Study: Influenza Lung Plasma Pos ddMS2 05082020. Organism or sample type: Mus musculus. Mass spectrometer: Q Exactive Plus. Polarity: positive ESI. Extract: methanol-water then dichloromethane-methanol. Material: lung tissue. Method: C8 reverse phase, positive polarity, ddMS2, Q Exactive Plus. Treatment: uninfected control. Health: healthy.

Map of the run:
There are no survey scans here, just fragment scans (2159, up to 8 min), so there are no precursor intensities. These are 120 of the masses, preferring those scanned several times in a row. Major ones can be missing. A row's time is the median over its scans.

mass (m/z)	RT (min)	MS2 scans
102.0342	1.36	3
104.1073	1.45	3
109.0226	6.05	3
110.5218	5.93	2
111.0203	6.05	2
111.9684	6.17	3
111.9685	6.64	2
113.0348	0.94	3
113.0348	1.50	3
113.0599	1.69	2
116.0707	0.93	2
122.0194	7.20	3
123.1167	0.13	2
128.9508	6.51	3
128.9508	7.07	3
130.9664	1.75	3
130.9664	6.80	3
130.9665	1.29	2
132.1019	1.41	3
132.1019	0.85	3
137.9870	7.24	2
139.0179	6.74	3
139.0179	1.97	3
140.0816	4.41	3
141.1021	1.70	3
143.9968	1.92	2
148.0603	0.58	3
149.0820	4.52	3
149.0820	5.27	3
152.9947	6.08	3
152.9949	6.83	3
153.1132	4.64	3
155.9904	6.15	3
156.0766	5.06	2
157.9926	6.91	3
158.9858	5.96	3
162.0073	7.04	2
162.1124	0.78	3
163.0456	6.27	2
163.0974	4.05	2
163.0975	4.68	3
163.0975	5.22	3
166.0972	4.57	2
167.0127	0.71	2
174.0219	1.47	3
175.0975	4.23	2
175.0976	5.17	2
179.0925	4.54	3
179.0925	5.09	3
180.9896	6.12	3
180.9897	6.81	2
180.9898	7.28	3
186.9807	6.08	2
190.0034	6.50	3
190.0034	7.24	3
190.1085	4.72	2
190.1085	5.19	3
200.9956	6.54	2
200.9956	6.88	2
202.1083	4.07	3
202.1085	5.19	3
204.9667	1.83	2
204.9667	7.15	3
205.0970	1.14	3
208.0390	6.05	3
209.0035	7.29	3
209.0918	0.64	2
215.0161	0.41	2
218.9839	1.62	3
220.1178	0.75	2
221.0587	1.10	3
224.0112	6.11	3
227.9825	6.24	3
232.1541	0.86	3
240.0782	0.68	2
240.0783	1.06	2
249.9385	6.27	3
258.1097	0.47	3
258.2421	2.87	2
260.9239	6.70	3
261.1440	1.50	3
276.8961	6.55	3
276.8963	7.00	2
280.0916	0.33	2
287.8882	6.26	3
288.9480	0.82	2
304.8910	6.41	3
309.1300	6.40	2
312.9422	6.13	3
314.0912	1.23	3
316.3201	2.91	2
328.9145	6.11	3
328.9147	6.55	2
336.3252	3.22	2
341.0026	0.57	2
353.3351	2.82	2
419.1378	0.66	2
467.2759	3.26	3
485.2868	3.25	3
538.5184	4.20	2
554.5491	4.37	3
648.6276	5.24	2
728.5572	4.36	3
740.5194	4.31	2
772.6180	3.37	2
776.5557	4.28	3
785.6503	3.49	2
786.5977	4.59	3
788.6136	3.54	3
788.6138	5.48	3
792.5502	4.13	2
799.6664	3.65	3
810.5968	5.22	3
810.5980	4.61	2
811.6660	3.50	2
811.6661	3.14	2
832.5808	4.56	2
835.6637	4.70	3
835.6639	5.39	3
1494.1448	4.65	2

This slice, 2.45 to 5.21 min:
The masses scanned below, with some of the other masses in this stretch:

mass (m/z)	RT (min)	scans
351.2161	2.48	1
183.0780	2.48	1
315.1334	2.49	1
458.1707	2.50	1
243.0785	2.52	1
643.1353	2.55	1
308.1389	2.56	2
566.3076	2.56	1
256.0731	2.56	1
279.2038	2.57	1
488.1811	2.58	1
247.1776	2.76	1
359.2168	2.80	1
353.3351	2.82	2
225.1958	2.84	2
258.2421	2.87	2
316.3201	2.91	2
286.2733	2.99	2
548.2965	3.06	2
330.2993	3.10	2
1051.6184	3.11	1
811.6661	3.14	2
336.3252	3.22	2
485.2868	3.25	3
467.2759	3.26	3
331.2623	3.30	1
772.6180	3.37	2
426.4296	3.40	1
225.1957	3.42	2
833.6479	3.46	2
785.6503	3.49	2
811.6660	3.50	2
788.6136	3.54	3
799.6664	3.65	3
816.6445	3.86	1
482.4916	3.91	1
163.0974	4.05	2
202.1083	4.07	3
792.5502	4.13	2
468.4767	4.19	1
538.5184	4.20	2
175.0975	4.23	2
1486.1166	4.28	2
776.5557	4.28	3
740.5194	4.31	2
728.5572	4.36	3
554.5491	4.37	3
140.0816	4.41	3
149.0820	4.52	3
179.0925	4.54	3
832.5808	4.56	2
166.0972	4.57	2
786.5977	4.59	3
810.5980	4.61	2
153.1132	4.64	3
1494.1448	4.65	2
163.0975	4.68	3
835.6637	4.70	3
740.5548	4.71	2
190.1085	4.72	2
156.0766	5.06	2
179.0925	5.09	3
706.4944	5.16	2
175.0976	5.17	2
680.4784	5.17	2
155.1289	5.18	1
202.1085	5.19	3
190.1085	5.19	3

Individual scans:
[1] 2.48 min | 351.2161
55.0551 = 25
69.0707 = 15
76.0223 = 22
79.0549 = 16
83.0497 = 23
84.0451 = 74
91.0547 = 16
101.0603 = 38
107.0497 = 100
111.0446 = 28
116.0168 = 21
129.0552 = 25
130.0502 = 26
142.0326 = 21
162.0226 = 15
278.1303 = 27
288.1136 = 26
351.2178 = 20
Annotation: [M+H]+ of C20H30O5; best candidate, uncertain: PGI3, CCC=CCC(O)C=CC1C(O)CC2OC(=CCCCC(=O)O)CC21.
Fragment ions: 55.0551 = C4H7+ | 69.0707 = C5H9+ | 79.0549 = C6H7+ | 83.0497 = C5H7O+ | 91.0547 = C7H7+ | 101.0603 = C5H9O2+ | 107.0497 = C7H7O+ | 111.0446 = C6H7O2+ | 129.0552 = C6H9O3+ | 351.2178 = precursor
Candidates for C20H30O5 [M+H]+, with the chance of each: PGI3, CCC=CCC(O)C=CC1C(O)CC2OC(=CCCCC(=O)O)CC21: 0.64 | not listed: 0.36

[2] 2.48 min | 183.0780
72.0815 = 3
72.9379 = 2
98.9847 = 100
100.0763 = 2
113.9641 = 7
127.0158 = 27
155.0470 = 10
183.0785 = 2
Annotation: C6H15O4P, seen as [M+H]+; assigned to Triethyl phosphate, CCOP(=O)(OCC)OCC.
Fragment ions: 98.9847 = H4O4P+ (loss of C6H12) | 127.0158 = C2H8O4P+ (loss of C4H8) | 155.0470 = C4H12O4P+ (loss of C2H4) | 183.0785 = precursor
Candidates for C6H15O4P [M+H]+, with the chance of each: Triethyl phosphate, CCOP(=O)(OCC)OCC: 0.97 | not listed: 0.03

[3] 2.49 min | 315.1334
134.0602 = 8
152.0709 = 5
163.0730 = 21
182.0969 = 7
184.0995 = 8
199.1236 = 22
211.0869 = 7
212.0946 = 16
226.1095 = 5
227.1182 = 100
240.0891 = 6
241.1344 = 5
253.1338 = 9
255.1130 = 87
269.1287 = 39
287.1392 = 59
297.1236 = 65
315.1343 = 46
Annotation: [M+H]+ of C17H18N2O4; a weak lead is C=CC1=C(C)C(=O)NC1=Cc1[nH]c(C=O)c(CCC(=O)O)c1C or something close to it.
Fragment ions: 134.0602 = C8H8NO+ | 152.0709 = C8H10NO2+ | 163.0730 = C5H11N2O4+ | 182.0969 = C13H12N+ | 199.1236 = C13H15N2+ | 211.0869 = C13H11N2O+ | 212.0946 = C13H12N2O+• | 226.1095 = C11H16NO4+ (loss of C6H3N) | 227.1182 = C14H15N2O+ (loss of C3H4O3) | 241.1344 = C15H17N2O+ (loss of C2H2O3) | 253.1338 = C16H17N2O+ (loss of CH2O3) | 255.1130 = C15H15N2O2+ (loss of C2H4O2) | 269.1287 = C16H17N2O2+ (loss of CH2O2) | 287.1392 = C16H19N2O3+ (loss of CO) | 297.1236 = C17H17N2O3+ (loss of H2O) | 315.1343 = precursor
Candidates for C17H18N2O4 [M+H]+, with the chance of each: C=CC1=C(C)C(=O)NC1=Cc1[nH]c(C=O)c(CCC(=O)O)c1C: 0.41 | C=CC1=C(C)C(=Cc2[nH]c(C=O)c(CCC(=O)O)c2C)NC1=O: 0.23 | not listed: 0.36

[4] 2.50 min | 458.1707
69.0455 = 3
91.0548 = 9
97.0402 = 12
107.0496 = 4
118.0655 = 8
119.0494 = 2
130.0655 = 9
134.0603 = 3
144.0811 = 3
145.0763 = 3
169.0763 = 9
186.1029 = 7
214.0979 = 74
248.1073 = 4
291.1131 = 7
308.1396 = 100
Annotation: Best ion formula, uncertain: C26H24N3O5+.
Fragment ions: 91.0548 = C7H7+ | 97.0402 = C4H5N2O+ | 118.0655 = C8H8N+ | 130.0655 = C9H8N+ | 169.0763 = C11H9N2+ | 186.1029 = C11H12N3+ | 214.0979 = C12H12N3O+ | 248.1073 = C17H14NO+ | 291.1131 = C18H15N2O2+ | 308.1396 = C18H18N3O2+

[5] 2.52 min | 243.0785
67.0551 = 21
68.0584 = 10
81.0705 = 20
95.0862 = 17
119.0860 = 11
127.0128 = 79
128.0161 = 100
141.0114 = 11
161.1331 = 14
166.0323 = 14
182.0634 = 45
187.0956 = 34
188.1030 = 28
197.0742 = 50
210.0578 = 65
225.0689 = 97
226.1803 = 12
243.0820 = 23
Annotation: Mass differences fit H2O to 225.0689, CH2O2 to 197.0742. By mass alone: 119.0860 C9H11+, 95.0862 C7H11+, 81.0705 C6H9+, 67.0551 C5H7+. No formula scored well. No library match.

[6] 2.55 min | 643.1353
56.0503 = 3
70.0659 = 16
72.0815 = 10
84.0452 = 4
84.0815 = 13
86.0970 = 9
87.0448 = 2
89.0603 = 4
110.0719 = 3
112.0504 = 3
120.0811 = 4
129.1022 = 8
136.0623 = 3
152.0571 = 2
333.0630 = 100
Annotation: By mass alone: 86.0970 C5H12N+, 84.0815 C5H10N+, 72.0815 C4H10N+, 70.0659 C4H8N+. Commonly read as 70.0659 (proline immonium), though other structures fit. No formula scored well. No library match.

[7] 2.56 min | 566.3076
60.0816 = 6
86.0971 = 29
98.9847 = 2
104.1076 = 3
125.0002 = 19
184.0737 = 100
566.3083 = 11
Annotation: Best ion formula, uncertain: C24H50NNaO10P+. Another ion of the same compound would help confirm this.
Fragment ions: 60.0816 = C3H10N+ | 86.0971 = C5H12N+ | 566.3083 = precursor

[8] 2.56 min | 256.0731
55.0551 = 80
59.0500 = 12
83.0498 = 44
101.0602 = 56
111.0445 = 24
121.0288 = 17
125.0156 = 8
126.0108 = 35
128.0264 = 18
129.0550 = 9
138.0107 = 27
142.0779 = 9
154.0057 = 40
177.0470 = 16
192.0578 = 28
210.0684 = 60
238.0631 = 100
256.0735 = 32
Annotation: C12H15ClNO3+; most likely C12H14ClNO3 as [M+H]+. No structure assigned.
Fragment ions: 55.0551 = C4H7+ | 59.0500 = C3H7O+ | 83.0498 = C5H7O+ | 101.0602 = C5H9O2+ | 111.0445 = C6H7O2+ | 121.0288 = C7H5O2+ | 125.0156 = C7H6Cl+ | 126.0108 = C6H5ClN+ | 128.0264 = C6H7ClN+ | 129.0550 = C6H9O3+ | 138.0107 = C7H5ClN+ | 154.0057 = C7H5ClNO+ | 177.0470 = C11H10Cl+ (loss of CH5NO3) | 192.0578 = C11H11ClN+ (loss of CH2O2 + H2O) | 210.0684 = C11H13ClNO+ (loss of CH2O2) | 238.0631 = C12H13ClNO2+ (loss of H2O) | 256.0735 = precursor

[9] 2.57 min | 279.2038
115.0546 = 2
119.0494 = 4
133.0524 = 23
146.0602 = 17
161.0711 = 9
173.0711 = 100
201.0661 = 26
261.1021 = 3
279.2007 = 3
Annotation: Composition C14H28N2NaO2+; not identified further. Another ion of the same compound would help confirm this.

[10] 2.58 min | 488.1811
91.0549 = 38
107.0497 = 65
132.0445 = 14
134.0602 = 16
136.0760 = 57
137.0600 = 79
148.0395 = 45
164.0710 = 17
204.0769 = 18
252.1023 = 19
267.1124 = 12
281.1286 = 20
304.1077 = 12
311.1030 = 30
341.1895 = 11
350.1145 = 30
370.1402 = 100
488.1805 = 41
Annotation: C27H26N3O6+; most likely C27H25N3O6 as [M+H]+. No structure assigned. A better scan would help confirm this.
Fragment ions: 91.0549 = C7H7+ | 107.0497 = C7H7O+ | 132.0445 = C8H6NO+ | 134.0602 = C8H8NO+ | 136.0760 = C8H10NO+ | 137.0600 = C8H9O2+ | 148.0395 = C8H6NO2+ | 164.0710 = C9H10NO2+ | 204.0769 = C10H10N3O2+ | 252.1023 = C16H14NO2+ | 267.1124 = C13H17NO5+• | 281.1286 = C17H17N2O2+ | 304.1077 = C15H16N2O5+• | 311.1030 = C17H15N2O4+ | 341.1895 = C23H23N3+• | 350.1145 = C19H16N3O4+ | 370.1402 = C19H20N3O5+ | 488.1805 = precursor

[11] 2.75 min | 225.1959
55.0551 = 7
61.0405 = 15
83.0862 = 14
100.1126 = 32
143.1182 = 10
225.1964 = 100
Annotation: [M+H]+ of Dicyclohexylurea (C13H24N2O); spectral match. O=C(NC1CCCCC1)NC1CCCCC1.
Fragment ions: 55.0551 = C4H7+ | 83.0862 = C6H11+ from *C1CCCCC1 | 100.1126 = C6H14N+ from *NC1CCCCC1 | 143.1182 = C7H15N2O+ from *NC(=O)NC1CCCCC1 | 225.1964 = precursor

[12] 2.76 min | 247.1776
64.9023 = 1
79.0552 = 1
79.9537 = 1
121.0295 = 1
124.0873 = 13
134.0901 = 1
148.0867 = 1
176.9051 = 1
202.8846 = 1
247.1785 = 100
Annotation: Elutes with scan 11, and together they fit one molecule, C13H24N2O, as [M+H]+ there and [M+Na]+ here. C13H24N2O, seen as [M+Na]+; assigned to Dicyclohexylurea, O=C(NC1CCCCC1)NC1CCCCC1. Class: Organic carbonic acids and derivatives. Another ion of the same compound would help confirm this.
Fragment ions: 79.0552 = C6H7+ | 247.1785 = precursor

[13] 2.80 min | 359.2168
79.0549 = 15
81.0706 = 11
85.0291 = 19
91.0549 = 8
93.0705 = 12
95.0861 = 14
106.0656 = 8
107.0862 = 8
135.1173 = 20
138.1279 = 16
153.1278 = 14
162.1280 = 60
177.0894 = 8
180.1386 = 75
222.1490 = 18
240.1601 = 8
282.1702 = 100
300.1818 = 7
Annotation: C17H31N2O6+; most likely C17H27NO6 as [M+NH4]+. No structure assigned.
Fragment ions: 79.0549 = C6H7+ | 81.0706 = C6H9+ | 85.0291 = C4H5O2+ | 91.0549 = C7H7+ | 93.0705 = C7H9+ | 95.0861 = C7H11+ | 106.0656 = C7H8N+ | 107.0862 = C8H11+ | 135.1173 = C10H15+ | 138.1279 = C9H16N+ | 153.1278 = C10H17O+ | 162.1280 = C11H16N+ | 180.1386 = C11H18NO+ | 222.1490 = C13H20NO2+ | 240.1601 = C13H22NO3+ | 282.1702 = C15H24NO4+ (loss of C2H7NO2) | 300.1818 = C15H26NO5+ (loss of C2H5NO)

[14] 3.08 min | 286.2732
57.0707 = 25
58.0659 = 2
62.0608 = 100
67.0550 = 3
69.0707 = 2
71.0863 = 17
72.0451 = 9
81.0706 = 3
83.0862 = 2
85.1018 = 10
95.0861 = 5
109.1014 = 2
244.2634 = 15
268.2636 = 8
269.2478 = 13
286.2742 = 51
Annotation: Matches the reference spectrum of Pentadecanoyl Ethanolamide. Formula C17H35NO2, ion [M+H]+, structure CCCCCCCCCCCCCCC(=O)NCCO. Lipid shorthand: NAE 15:0. Branching and double-bond position are not determined by this spectrum.
Fragment ions: 57.0707 = C4H9+ | 62.0608 = C2H8NO+ | 67.0550 = C5H7+ | 69.0707 = C5H9+ | 71.0863 = C5H11+ | 81.0706 = C6H9+ | 83.0862 = C6H11+ | 85.1018 = C6H13+ | 95.0861 = C7H11+ | 109.1014 = C8H13+ | 268.2636 = C17H34NO+ (loss of H2O) | 286.2742 = precursor

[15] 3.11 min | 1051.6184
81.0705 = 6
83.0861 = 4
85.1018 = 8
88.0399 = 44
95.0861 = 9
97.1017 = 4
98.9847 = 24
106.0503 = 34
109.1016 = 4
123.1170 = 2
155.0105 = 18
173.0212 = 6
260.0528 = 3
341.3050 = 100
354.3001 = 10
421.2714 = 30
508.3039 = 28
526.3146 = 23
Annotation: Composition C48H97N2O18P2+; not identified further.
Fragment ions: 81.0705 = C6H9+ | 85.1018 = C6H13+ | 88.0399 = C3H6NO2+ | 95.0861 = C7H11+ | 97.1017 = C7H13+ | 98.9847 = H4O4P+ | 106.0503 = C3H8NO3+ | 109.1016 = C8H13+ | 155.0105 = C3H8O5P+ | 173.0212 = C3H10O6P+ | 341.3050 = C21H41O3+ | 354.3001 = C21H40NO3+

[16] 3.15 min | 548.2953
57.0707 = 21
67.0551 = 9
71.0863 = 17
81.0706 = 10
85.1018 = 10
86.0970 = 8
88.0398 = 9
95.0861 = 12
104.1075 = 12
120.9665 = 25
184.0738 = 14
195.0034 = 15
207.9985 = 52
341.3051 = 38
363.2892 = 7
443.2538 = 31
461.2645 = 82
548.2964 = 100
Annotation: Lipid LPS 18:0 (C24H48NO9P, [M+Na]+); chains and positions are not fixed.
Fragment ions: 57.0707 = C4H9+ | 67.0551 = C5H7+ | 71.0863 = C5H11+ | 81.0706 = C6H9+ | 85.1018 = C6H13+ | 86.0970 = C5H12N+ | 88.0398 = C3H6NO2+ | 95.0861 = C7H11+ | 104.1075 = C5H14NO+ | 195.0034 = C3H9NaO6P+ | 207.9985 = C3H8NNaO6P+ | 341.3051 = C21H41O3+ | 443.2538 = C21H41NaO6P+ | 461.2645 = C21H43NaO7P+ (loss of C3H5NO2) | 548.2964 = precursor

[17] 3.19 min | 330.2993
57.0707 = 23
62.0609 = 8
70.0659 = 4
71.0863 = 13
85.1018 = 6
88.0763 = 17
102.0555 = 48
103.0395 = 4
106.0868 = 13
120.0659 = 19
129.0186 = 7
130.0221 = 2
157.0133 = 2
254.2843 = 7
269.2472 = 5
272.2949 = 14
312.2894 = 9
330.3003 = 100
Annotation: Composition C19H40NO3+; not identified further.
Fragment ions: 57.0707 = C4H9+ | 62.0609 = C2H8NO+ | 70.0659 = C4H8N+ | 71.0863 = C5H11+ | 85.1018 = C6H13+ | 88.0763 = C4H10NO+ | 102.0555 = C4H8NO2+ | 103.0395 = C4H7O3+ | 106.0868 = C4H12NO2+ | 120.0659 = C4H10NO3+ | 254.2843 = C17H36N+ (loss of C2H4O3) | 272.2949 = C17H38NO+ (loss of C2H2O2) | 330.3003 = precursor

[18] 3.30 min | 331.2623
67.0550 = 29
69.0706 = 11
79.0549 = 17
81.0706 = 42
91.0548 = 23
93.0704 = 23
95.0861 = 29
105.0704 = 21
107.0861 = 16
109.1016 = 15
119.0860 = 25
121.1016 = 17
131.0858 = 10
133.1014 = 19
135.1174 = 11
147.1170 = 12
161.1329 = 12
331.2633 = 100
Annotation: Composition C22H35O2+; not identified further.
Fragment ions: 67.0550 = C5H7+ | 69.0706 = C5H9+ | 79.0549 = C6H7+ | 81.0706 = C6H9+ | 91.0548 = C7H7+ | 93.0704 = C7H9+ | 95.0861 = C7H11+ | 105.0704 = C8H9+ | 107.0861 = C8H11+ | 109.1016 = C8H13+ | 119.0860 = C9H11+ | 121.1016 = C9H13+ | 131.0858 = C10H11+ | 133.1014 = C10H13+ | 135.1174 = C10H15+ | 147.1170 = C11H15+ | 161.1329 = C12H17+ | 331.2633 = precursor

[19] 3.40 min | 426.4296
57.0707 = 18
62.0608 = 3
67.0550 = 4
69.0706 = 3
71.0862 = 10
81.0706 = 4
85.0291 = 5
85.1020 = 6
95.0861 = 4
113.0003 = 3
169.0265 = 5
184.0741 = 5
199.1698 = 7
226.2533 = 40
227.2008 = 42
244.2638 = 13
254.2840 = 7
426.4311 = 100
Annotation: Composition C27H56NO2+; not identified further.
Fragment ions: 57.0707 = C4H9+ | 62.0608 = C2H8NO+ | 67.0550 = C5H7+ | 69.0706 = C5H9+ | 71.0862 = C5H11+ | 81.0706 = C6H9+ | 85.0291 = C4H5O2+ | 85.1020 = C6H13+ | 95.0861 = C7H11+ | 199.1698 = C12H23O2+ | 226.2533 = C15H32N+ | 227.2008 = C14H27O2+ | 244.2638 = C15H34NO+ | 426.4311 = precursor

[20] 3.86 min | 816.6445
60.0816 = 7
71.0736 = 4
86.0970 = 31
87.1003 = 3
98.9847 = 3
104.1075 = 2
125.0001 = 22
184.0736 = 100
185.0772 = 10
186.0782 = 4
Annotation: PC 38:1, C46H90NO8P, [M+H]+; phosphatidylcholine by its class-specific fragments.
Fragment ions: 60.0816 = C3H10N+ | 86.0970 = C5H12N+ | 125.0001 = C2H6O4P+ | 184.0736 = C5H15NO4P+

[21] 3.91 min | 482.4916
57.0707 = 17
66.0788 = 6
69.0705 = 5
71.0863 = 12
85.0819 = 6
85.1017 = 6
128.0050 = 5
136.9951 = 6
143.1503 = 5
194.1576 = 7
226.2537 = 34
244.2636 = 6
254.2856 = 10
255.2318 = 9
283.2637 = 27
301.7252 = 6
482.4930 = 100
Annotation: Composition C31H64NO2+; not identified further.
Fragment ions: 57.0707 = C4H9+ | 69.0705 = C5H9+ | 71.0863 = C5H11+ | 85.1017 = C6H13+ | 226.2537 = C15H32N+ | 244.2636 = C15H34NO+ | 254.2856 = C17H36N+ | 255.2318 = C16H31O2+ | 283.2637 = C18H35O2+ | 482.4930 = precursor

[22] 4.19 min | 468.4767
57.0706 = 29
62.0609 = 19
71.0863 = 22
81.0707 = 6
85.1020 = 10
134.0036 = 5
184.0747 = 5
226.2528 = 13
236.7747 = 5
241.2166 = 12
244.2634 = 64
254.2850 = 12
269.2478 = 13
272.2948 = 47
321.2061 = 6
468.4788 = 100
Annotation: Best ion formula, uncertain: C30H62NO2+.
Fragment ions: 57.0706 = C4H9+ | 62.0609 = C2H8NO+ | 71.0863 = C5H11+ | 81.0707 = C6H9+ | 85.1020 = C6H13+ | 226.2528 = C15H32N+ | 241.2166 = C15H29O2+ | 244.2634 = C15H34NO+ | 254.2850 = C17H36N+ | 269.2478 = C17H33O2+ | 272.2948 = C17H38NO+ | 468.4788 = precursor
Candidates for C30H61NO2 [M+H]+, with the chance of each: NAE 28:0, CCCCCCCCCCCCCCCCCCCCCCCCCCCC(=O)NCCO: 0.18 | not listed: 0.82

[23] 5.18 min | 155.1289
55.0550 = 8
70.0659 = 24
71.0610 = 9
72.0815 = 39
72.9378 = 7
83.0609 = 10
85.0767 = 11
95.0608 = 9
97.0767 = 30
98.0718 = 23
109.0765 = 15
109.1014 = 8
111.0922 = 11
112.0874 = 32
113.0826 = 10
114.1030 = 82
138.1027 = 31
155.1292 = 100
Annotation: Composition C7H15N4+; not identified further.
Fragment ions: 55.0550 = C4H7+ | 70.0659 = C4H8N+ (loss of C3H7N3) | 71.0610 = C3H7N2+ (loss of C4H8N2) | 72.0815 = C4H10N+ (loss of C3H5N3) | 83.0609 = C4H7N2+ (loss of C3H8N2) | 85.0767 = C4H9N2+ (loss of C3H6N2) | 95.0608 = C5H7N2+ (loss of C2H8N2) | 97.0767 = C5H9N2+ (loss of C2H6N2) | 98.0718 = C4H8N3+ (loss of C3H7N) | 109.0765 = C6H9N2+ (loss of CH6N2) | 111.0922 = C6H11N2+ (loss of CH4N2) | 112.0874 = C5H10N3+ (loss of C2H5N) | 113.0826 = C4H9N4+ (loss of C3H6) | 114.1030 = C5H12N3+ (loss of C2H3N) | 138.1027 = C7H12N3+ (loss of NH3) | 155.1292 = precursor

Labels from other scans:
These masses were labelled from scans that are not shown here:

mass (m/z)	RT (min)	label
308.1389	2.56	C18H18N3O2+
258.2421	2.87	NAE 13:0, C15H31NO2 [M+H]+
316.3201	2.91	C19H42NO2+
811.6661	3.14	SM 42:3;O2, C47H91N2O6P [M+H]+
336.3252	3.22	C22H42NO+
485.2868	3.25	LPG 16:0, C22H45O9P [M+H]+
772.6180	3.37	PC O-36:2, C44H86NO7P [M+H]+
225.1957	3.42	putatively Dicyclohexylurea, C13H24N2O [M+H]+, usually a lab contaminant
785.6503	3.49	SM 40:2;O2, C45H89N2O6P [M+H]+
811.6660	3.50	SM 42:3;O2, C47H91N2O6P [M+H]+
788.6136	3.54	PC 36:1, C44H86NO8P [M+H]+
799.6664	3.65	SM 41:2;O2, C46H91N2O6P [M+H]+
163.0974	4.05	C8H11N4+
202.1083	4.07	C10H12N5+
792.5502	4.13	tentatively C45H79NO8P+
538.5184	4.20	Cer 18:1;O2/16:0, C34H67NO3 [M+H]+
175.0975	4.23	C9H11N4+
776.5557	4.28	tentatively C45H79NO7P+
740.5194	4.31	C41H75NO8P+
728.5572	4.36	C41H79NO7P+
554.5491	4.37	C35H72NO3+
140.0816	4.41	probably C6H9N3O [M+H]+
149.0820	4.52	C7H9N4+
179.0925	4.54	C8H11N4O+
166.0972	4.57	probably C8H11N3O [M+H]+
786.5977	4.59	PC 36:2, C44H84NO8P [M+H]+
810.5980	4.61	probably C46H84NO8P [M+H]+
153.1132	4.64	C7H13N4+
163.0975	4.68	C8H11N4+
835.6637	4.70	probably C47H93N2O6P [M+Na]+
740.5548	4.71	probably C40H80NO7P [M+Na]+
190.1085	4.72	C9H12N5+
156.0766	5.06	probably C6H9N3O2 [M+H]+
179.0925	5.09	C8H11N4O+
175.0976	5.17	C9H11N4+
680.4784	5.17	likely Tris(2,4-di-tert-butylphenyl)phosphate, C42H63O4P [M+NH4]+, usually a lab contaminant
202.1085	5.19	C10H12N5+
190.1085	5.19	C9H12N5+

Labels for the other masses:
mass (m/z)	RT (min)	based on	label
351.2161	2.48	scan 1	tentatively PGI3, C20H30O5 [M+H]+
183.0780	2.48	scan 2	Triethyl phosphate, C6H15O4P [M+H]+, usually a lab contaminant
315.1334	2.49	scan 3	tentatively C=CC1=C(C)C(=O)NC1=Cc1[nH]c(C=O)c(CCC(=O)O)c1C or an isomer, C17H18N2O4 [M+H]+
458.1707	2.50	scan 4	tentatively C26H24N3O5+
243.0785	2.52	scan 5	unlabelled
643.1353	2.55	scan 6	unlabelled
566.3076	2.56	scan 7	tentatively C24H50NNaO10P+
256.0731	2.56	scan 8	probably C12H14ClNO3 [M+H]+
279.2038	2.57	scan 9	probably C14H28N2NaO2+
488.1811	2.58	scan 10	probably C27H25N3O6 [M+H]+
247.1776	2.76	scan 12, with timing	probably [M+Na]+ of the molecule that gives 225.1958 (putatively Dicyclohexylurea), usually a lab contaminant
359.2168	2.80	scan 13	probably C17H27NO6 [M+NH4]+
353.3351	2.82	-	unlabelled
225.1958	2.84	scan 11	putatively Dicyclohexylurea, C13H24N2O [M+H]+, usually a lab contaminant
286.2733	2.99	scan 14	putatively Pentadecanoyl Ethanolamide or an isomer, C17H35NO2 [M+H]+
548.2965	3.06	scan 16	LPS 18:0, C24H48NO9P [M+Na]+
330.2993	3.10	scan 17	C19H40NO3+
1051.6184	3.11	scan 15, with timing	probably [2M+H]+ of the molecule that gives 548.2965 (LPS 18:0)
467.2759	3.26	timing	probably [M+H-H2O]+ of the molecule that gives 485.2868 (LPG 16:0)
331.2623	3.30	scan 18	C22H35O2+
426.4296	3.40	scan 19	C27H56NO2+
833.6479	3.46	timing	probably [M+Na]+ of the molecule that gives 811.6660 (SM 42:3;O2)
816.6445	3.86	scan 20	PC 38:1, C46H90NO8P [M+H]+
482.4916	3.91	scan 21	C31H64NO2+
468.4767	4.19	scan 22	tentatively C30H62NO2+
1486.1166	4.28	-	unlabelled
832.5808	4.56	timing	probably [M+Na]+ of the molecule that gives 810.5980 (C46H84NO8P)
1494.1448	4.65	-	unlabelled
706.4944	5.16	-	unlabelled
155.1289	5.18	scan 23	C7H15N4+

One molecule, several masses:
- At 2.84 min, 2 masses probably come from one molecule, putatively Dicyclohexylurea (C13H24N2O), usually a lab contaminant: 225.1958 [M+H]+ and 247.1776 [M+Na]+.
- At 3.06 min, 2 masses probably come from one molecule, LPS 18:0 (C24H48NO9P): 548.2965 [M+Na]+ and 1051.6184 [2M+H]+.
- At 3.25 min, 2 masses probably come from one molecule, LPG 16:0 (C22H45O9P): 485.2868 [M+H]+ and 467.2759 [M+H-H2O]+.
- At 3.50 min, 2 masses probably come from one molecule, SM 42:3;O2 (C47H91N2O6P): 811.6660 [M+H]+ and 833.6479 [M+Na]+.
- At 4.61 min, 2 masses probably come from one molecule, C46H84NO8P: 810.5980 [M+H]+ and 832.5808 [M+Na]+.